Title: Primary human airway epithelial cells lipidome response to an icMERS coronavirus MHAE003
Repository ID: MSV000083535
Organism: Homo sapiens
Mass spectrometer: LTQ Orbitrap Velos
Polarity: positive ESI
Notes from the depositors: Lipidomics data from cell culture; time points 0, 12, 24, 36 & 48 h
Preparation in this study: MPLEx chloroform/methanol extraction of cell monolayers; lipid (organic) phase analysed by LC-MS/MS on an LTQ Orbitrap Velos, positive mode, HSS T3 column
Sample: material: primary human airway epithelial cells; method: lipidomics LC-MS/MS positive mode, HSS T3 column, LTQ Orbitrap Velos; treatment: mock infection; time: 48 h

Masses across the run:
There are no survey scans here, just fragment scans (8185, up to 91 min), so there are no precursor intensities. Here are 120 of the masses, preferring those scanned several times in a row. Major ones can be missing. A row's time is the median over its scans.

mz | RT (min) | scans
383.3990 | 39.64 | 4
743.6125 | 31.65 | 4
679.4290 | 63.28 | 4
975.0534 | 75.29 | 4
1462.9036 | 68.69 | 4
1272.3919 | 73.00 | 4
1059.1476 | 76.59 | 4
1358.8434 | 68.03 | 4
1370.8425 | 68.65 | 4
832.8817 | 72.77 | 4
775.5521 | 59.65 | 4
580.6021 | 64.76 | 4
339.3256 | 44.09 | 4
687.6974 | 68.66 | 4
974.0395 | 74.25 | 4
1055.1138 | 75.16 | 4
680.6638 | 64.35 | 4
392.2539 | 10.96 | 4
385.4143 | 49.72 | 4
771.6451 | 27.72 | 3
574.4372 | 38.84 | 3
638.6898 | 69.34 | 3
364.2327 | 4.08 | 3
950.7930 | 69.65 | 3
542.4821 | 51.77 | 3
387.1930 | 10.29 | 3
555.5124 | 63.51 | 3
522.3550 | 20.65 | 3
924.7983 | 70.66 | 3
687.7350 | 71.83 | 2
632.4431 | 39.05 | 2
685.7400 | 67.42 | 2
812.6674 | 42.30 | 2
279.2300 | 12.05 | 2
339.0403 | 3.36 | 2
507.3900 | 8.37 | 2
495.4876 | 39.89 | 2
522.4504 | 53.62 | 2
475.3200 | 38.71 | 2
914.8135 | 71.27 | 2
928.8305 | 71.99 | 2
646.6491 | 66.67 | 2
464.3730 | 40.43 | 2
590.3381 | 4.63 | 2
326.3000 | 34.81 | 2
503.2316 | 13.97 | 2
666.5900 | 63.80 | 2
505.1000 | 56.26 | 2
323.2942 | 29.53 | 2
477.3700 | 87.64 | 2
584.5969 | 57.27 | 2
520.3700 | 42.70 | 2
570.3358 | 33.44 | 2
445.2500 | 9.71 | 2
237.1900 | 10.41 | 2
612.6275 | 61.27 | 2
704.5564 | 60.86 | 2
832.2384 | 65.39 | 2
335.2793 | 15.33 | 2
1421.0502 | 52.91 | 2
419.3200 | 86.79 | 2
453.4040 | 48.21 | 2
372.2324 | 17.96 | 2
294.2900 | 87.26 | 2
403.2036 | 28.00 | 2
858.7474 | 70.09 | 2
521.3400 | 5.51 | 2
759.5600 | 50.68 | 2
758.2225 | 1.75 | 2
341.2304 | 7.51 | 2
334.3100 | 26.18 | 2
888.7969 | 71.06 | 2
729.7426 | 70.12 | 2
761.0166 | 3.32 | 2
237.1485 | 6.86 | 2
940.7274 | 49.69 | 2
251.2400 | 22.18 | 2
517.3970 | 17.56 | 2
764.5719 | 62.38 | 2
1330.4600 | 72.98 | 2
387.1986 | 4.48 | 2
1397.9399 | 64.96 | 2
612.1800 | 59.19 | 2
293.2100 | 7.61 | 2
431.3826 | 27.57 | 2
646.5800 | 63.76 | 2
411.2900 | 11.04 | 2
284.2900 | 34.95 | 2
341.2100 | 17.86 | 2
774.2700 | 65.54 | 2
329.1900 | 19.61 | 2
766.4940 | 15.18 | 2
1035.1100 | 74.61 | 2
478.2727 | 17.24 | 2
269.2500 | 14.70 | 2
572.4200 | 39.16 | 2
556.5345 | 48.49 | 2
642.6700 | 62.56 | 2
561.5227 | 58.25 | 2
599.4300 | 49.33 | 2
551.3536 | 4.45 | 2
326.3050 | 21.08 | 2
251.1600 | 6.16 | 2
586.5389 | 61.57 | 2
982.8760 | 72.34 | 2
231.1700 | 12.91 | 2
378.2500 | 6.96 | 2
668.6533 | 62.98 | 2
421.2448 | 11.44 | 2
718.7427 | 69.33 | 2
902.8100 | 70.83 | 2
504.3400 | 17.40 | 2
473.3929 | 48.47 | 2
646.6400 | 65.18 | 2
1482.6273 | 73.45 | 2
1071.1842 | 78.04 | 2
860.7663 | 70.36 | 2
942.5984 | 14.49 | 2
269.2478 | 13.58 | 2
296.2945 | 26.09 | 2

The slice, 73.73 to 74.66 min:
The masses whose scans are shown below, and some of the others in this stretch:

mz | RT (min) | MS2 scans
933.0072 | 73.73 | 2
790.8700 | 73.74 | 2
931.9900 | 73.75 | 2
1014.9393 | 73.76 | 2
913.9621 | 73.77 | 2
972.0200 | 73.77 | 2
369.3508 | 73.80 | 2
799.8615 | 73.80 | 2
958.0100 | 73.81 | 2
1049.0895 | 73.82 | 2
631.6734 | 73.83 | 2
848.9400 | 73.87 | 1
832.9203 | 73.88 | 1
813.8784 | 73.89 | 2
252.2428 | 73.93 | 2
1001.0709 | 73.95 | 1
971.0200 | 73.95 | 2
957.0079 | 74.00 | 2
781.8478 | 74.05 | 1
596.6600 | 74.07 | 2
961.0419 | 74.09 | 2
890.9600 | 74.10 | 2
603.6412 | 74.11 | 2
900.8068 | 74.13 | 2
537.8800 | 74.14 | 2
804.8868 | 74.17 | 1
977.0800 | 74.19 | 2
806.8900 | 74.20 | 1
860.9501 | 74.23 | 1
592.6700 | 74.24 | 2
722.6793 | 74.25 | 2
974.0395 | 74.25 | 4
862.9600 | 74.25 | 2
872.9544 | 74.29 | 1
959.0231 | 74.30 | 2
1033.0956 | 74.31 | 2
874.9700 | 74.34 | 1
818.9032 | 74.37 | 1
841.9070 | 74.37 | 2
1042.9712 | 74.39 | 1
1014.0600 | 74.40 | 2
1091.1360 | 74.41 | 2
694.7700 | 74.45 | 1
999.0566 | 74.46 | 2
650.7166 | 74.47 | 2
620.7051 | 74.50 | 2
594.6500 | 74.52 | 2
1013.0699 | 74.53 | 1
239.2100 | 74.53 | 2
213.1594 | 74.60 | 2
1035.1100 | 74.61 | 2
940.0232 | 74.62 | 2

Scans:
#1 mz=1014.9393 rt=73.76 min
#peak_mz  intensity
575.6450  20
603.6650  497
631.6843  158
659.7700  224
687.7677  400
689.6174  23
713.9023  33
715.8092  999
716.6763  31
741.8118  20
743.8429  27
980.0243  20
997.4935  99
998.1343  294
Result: Ion formula probably C65H124NO6+. Class: Glycerolipids.
Peak assignments:
- m/z 715.8092 C51H103+

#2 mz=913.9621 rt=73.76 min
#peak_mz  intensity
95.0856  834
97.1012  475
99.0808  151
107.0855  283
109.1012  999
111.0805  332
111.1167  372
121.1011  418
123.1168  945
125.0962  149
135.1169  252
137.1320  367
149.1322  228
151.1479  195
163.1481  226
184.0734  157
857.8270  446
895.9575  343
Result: Precursor loses H2O to 895.9575. Small ions: 163.1481 C12H19+, 151.1479 C11H19+, 149.1322 C11H17+, 137.1320 C10H17+, 135.1169 C10H15+, 123.1168 C9H15+, 121.1011 C9H13+, 111.1167 C8H15+, 109.1012 C8H13+, 107.0855 C8H11+, 99.0808 C6H11O+, 97.1012 C7H13+, 95.0856 C7H11+. No formula scored well. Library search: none.

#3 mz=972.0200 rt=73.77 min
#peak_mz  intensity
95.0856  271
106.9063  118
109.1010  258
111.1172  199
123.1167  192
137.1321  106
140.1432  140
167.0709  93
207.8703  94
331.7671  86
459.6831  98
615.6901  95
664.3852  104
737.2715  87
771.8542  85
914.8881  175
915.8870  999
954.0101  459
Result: Precursor loses H2O to 954.0101. Small ions: 140.1432 C9H18N+, 137.1321 C10H17+, 123.1167 C9H15+, 111.1172 C8H15+, 109.1010 C8H13+, 95.0856 C7H11+. No formula scored well. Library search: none.

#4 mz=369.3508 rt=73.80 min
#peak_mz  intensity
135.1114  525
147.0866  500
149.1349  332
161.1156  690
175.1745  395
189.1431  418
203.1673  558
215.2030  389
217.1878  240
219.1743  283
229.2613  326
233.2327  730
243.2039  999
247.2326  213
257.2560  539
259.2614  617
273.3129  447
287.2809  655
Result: Composition C27H45+; not identified further. This scan alone may not settle the call. Much of the strong signal is not assigned to this ion.

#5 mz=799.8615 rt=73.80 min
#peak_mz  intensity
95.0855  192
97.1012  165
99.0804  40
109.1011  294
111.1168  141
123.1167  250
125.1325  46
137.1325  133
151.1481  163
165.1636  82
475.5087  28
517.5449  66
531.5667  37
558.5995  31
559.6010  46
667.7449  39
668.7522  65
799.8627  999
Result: Small ions: 165.1636 C12H21+, 151.1481 C11H19+, 137.1325 C10H17+, 125.1325 C9H17+, 123.1167 C9H15+, 111.1168 C8H15+, 109.1011 C8H13+, 97.1012 C7H13+, 95.0855 C7H11+. No formula scored well. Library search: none.

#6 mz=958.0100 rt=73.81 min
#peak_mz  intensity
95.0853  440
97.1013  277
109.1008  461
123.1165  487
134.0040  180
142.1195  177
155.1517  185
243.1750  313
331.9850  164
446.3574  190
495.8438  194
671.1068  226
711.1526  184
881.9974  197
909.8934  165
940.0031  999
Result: Precursor loses H2O to 940.0031. Small ions: 123.1165 C9H15+, 109.1008 C8H13+, 97.1013 C7H13+, 95.0853 C7H11+. No formula scored well. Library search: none.

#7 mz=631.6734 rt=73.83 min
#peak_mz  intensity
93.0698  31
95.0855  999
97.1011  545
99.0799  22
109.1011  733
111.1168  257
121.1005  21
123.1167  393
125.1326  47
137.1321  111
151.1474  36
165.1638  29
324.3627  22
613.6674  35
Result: Ion C44H87O+, likely [M+H]+ of C44H86O; structure open.
Peak assignments:
- m/z 137.1321 C10H17+
- m/z 125.1326 C9H17+
- m/z 123.1167 C9H15+
- m/z 111.1168 C8H15+
- m/z 109.1011 C8H13+
- m/z 97.1011 C7H13+
- m/z 95.0855 C7H11+
Candidates for C44H86O [M+H]+, with the chance of each:
- CCCCCCCCC=CCCCCCCCCCCCCC(O)CCCCCCCCCCCC=CCCCCCCCC (in silico) 0.08
- CCCCCCCCC=CCCCCCCCCCCCCCC(=O)CCCCCCCCCCCCCCCCCCCC (in silico) 0.03
- something else 0.89

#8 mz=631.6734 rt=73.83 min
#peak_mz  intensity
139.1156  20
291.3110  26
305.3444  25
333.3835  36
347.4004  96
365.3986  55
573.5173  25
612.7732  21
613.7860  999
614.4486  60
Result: Composition C44H87O+; not identified further. This scan alone may not settle the call. Much of the strong signal is not assigned to this ion.

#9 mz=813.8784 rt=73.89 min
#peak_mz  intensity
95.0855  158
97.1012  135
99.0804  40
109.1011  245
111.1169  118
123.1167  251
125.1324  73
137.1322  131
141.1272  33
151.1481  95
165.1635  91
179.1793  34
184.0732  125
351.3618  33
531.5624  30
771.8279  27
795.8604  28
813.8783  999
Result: Small ions: 165.1635 C12H21+, 151.1481 C11H19+, 137.1322 C10H17+, 125.1324 C9H17+, 123.1167 C9H15+, 111.1169 C8H15+, 109.1011 C8H13+, 97.1012 C7H13+, 95.0855 C7H11+. No formula scored well. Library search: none.

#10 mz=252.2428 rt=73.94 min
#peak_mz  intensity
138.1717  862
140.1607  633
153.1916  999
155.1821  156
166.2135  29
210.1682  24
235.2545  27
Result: Composition C15H30N3+; not identified further. This scan alone may not settle the call. Much of the strong signal is not assigned to this ion.

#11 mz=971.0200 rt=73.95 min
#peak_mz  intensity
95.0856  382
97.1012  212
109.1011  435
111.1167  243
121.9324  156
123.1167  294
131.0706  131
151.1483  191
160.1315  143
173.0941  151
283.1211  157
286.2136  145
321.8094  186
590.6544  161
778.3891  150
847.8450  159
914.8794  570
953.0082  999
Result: Precursor loses H2O to 953.0082. Small ions: 151.1483 C11H19+, 131.0706 C6H11O3+, 123.1167 C9H15+, 111.1167 C8H15+, 109.1011 C8H13+, 97.1012 C7H13+, 95.0856 C7H11+. No formula scored well. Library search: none.

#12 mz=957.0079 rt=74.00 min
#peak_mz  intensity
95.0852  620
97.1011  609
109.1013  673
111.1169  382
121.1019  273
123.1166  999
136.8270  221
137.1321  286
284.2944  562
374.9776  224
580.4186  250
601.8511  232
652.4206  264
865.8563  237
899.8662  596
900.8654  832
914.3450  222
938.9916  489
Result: Small ions: 137.1321 C10H17+, 123.1166 C9H15+, 121.1019 C9H13+, 111.1169 C8H15+, 109.1013 C8H13+, 97.1011 C7H13+, 95.0852 C7H11+. No formula scored well. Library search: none.

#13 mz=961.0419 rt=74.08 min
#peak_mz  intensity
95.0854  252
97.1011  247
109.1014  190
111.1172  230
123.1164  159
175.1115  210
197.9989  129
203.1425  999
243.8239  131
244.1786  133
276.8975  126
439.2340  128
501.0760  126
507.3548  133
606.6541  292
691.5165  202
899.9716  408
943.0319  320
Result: Precursor loses H2O to 943.0319. Small ions: 123.1164 C9H15+, 111.1172 C8H15+, 109.1014 C8H13+, 97.1011 C7H13+, 95.0854 C7H11+. No formula scored well. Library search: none.

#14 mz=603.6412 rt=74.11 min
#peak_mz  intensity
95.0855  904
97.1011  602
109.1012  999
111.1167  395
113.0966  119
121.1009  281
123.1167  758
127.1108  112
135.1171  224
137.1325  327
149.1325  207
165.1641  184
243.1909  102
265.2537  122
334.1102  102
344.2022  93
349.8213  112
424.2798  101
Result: Candidate ion formulas, none certain: C42H83O+, score 0.71. Top candidate: [M+H]+ of C42H82O. Under C42H83O+: assigned ions: 265.2537 C18H33O+, 165.1641 C12H21+, 149.1325 C11H17+, 137.1325 C10H17+, 135.1171 C10H15+, 127.1108 C8H15O+, 123.1167 C9H15+, 121.1009 C9H13+, 113.0966 C7H13O+, 111.1167 C8H15+, 109.1012 C8H13+, 97.1011 C7H13+, 95.0855 C7H11+. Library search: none.

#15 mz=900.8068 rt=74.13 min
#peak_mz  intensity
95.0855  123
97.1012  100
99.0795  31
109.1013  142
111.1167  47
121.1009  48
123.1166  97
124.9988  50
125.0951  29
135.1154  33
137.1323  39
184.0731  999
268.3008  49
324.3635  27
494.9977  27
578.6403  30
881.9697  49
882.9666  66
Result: Small ions: 123.1166 C9H15+, 109.1013 C8H13+, 97.1012 C7H13+, 95.0855 C7H11+. No formula scored well. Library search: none.

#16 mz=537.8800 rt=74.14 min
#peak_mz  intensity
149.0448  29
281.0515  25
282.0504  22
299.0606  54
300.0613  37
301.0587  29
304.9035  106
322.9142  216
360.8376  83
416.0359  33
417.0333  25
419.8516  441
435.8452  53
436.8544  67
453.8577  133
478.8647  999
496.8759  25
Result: Likely inorganic or metal-containing ion.

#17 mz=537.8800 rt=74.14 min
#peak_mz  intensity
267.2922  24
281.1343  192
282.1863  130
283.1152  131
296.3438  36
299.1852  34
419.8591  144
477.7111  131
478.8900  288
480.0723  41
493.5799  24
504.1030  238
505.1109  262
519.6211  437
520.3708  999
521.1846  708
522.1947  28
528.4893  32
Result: Likely inorganic or metal-containing ion. This scan alone may not settle the call.

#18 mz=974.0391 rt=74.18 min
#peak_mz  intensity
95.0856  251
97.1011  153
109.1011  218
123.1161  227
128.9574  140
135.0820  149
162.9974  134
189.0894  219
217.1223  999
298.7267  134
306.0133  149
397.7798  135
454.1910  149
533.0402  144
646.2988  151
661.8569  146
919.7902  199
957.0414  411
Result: Small ions: 123.1161 C9H15+, 109.1011 C8H13+, 97.1011 C7H13+, 95.0856 C7H11+. No formula scored well. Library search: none.

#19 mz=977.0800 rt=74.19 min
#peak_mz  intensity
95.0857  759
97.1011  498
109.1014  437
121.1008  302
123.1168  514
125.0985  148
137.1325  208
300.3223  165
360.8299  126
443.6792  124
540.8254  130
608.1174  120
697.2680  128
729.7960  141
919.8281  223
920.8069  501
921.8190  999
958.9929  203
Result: Small ions: 137.1325 C10H17+, 123.1168 C9H15+, 121.1008 C9H13+, 109.1014 C8H13+, 97.1011 C7H13+, 95.0857 C7H11+. No formula scored well. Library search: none.

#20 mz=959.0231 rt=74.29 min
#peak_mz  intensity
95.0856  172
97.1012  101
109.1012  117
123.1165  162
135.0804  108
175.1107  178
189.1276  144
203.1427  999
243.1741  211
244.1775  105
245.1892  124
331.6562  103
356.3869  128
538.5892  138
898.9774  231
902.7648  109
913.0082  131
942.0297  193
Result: Small ions: 123.1165 C9H15+, 109.1012 C8H13+, 97.1012 C7H13+, 95.0856 C7H11+. No formula scored well. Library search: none.

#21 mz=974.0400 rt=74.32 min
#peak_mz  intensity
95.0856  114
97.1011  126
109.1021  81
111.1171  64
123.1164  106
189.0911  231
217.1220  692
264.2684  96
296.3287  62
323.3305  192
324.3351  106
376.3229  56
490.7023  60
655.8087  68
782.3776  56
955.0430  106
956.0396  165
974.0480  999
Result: Small ions: 123.1164 C9H15+, 111.1171 C8H15+, 109.1021 C8H13+, 97.1011 C7H13+, 95.0856 C7H11+. No formula scored well. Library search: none.

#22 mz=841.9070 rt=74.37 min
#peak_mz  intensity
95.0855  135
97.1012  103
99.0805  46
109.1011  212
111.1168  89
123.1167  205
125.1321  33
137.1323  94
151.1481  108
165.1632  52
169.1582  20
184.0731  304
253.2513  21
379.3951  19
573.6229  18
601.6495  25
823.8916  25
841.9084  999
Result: Small ions: 165.1632 C12H21+, 151.1481 C11H19+, 137.1323 C10H17+, 125.1321 C9H17+, 123.1167 C9H15+, 111.1168 C8H15+, 109.1011 C8H13+, 97.1012 C7H13+, 95.0855 C7H11+. No formula scored well. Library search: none.

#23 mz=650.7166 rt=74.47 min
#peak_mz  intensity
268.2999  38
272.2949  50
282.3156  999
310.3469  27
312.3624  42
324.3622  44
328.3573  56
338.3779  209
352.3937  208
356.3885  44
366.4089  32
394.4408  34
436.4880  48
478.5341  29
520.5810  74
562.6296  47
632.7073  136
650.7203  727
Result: Ion C44H92NO+, likely [M+H]+ of C44H91NO; structure open.
Peak assignments:
- m/z 650.7203 precursor
- m/z 632.7073 C44H90N+ loss of H2O
- m/z 562.6296 C39H80N+ loss of C5H12O
- m/z 520.5810 C36H74N+
- m/z 436.4880 C30H62N+
- m/z 356.3885 C23H50NO+
- m/z 352.3937 C24H50N+
- m/z 338.3779 C23H48N+
- m/z 328.3573 C21H46NO+
- m/z 324.3622 C22H46N+
- m/z 312.3624 C21H46N+
- m/z 282.3156 C19H40N+
- m/z 272.2949 C17H38NO+

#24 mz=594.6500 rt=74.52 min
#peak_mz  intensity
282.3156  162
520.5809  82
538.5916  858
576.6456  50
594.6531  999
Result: Ion formula probably C40H84NO+. Class: Organonitrogen compounds.
Peak assignments:
- m/z 594.6531 precursor
- m/z 576.6456 C40H82N+ loss of H2O
- m/z 538.5916 C36H76NO+ loss of C4H8
- m/z 520.5809 C36H74N+ loss of C4H10O
- m/z 282.3156 C19H40N+
Candidates for C40H83NO [M+H]+, with the chance of each:
- CCCCCCCCCCCCCCCCCC[N+]([O-])(CCCCCCCCCCCCCCCCCC)C(C)(C)C (in silico) 0.05
- N-butyl-N-octadecyloctadecan-1-amine oxide, CCCCCCCCCCCCCCCCCC[N+]([O-])(CCCC)CCCCCCCCCCCCCCCCCC 0.05
- something else 0.90

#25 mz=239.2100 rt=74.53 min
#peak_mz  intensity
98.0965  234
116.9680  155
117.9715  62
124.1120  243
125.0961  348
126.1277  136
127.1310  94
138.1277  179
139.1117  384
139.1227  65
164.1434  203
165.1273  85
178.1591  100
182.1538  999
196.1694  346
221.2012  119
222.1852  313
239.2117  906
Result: Ion C14H27N2O+, likely [M+H]+ of C14H26N2O; structure open.
Peak assignments:
- m/z 239.2117 precursor
- m/z 222.1852 C14H24NO+ loss of NH3
- m/z 221.2012 C14H25N2+ loss of H2O
- m/z 196.1694 C12H22NO+ loss of C2H5N
- m/z 182.1538 C11H20NO+ loss of C3H7N
- m/z 178.1591 C12H20N+ loss of C2H7NO
- m/z 165.1273 C11H17O+ loss of C3H10N2
- m/z 164.1434 C11H18N+ loss of C3H9NO
- m/z 139.1227 C8H15N2+
- m/z 139.1117 C9H15O+
- m/z 138.1277 C9H16N+
- m/z 126.1277 C8H16N+
- m/z 125.0961 C8H13O+
- m/z 124.1120 C8H14N+
- m/z 98.0965 C6H12N+

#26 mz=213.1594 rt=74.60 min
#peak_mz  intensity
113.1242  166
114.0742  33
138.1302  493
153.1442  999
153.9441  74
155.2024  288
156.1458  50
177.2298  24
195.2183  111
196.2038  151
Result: Ion formula probably C11H21N2O2+. Much of the strong signal is not assigned to this ion.

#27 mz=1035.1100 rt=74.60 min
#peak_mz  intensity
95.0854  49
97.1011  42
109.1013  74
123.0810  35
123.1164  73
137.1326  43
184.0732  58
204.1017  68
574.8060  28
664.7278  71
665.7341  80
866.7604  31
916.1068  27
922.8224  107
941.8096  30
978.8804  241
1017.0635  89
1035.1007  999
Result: Small ions: 137.1326 C10H17+, 123.1164 C9H15+, 123.0810 C8H11O+, 109.1013 C8H13+, 97.1011 C7H13+, 95.0854 C7H11+. No formula scored well. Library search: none.

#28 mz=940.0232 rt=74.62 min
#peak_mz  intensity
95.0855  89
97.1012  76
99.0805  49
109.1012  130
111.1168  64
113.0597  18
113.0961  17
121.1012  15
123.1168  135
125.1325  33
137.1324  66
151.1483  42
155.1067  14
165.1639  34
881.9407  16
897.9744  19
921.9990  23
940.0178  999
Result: Precursor loses C3H6 to 897.9744. Small ions: 165.1639 C12H21+, 151.1483 C11H19+, 137.1324 C10H17+, 125.1325 C9H17+, 123.1168 C9H15+, 121.1012 C9H13+, 111.1168 C8H15+, 109.1012 C8H13+, 97.1012 C7H13+, 95.0855 C7H11+. No formula scored well. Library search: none.

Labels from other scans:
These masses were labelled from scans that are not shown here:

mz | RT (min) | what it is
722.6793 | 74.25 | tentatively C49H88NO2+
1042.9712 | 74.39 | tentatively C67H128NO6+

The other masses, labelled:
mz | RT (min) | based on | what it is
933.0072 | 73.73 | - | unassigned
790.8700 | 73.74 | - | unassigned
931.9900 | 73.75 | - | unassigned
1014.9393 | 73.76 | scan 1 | tentatively C65H124NO6+
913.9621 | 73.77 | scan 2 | unassigned
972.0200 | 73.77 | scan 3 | unassigned
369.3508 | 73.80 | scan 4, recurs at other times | probably C27H45+ (the spectrum may be mixed) (perhaps background, or a peak's tail)
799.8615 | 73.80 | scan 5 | unassigned
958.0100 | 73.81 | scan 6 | unassigned
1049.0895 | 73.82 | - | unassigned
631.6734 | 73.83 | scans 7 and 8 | probably C44H86O [M+H]+
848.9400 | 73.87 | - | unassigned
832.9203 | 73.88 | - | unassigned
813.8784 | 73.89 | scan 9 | unassigned
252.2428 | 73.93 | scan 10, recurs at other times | probably C15H30N3+ (the spectrum may be mixed) (perhaps background, or a peak's tail)
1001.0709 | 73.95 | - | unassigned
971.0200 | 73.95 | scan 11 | unassigned
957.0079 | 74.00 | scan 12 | unassigned
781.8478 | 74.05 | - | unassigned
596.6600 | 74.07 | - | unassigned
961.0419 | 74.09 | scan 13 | unassigned
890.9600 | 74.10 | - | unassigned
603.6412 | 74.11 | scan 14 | unassigned
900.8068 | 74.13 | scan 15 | unassigned
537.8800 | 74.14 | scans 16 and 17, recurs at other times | probably an inorganic or metal-containing ion (perhaps background, or a peak's tail)
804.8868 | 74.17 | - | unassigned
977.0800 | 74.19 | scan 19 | unassigned
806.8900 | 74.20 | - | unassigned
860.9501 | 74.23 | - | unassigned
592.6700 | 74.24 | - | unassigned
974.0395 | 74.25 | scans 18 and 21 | unassigned
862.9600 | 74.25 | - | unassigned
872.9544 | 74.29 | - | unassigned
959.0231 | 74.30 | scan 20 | unassigned
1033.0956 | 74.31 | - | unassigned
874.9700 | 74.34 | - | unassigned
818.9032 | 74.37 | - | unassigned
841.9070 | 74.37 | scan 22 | unassigned
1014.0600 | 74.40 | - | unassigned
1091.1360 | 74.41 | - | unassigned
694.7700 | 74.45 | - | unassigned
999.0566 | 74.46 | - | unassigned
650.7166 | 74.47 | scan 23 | probably C44H91NO [M+H]+
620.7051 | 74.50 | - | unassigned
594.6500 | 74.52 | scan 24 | tentatively C40H84NO+
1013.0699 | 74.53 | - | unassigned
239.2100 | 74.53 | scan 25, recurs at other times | probably C14H26N2O [M+H]+ (perhaps background, or a peak's tail)
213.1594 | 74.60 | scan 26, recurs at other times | tentatively C11H21N2O2+ (the spectrum may be mixed) (perhaps background, or a peak's tail)
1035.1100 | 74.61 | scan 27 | unassigned
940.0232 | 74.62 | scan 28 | unassigned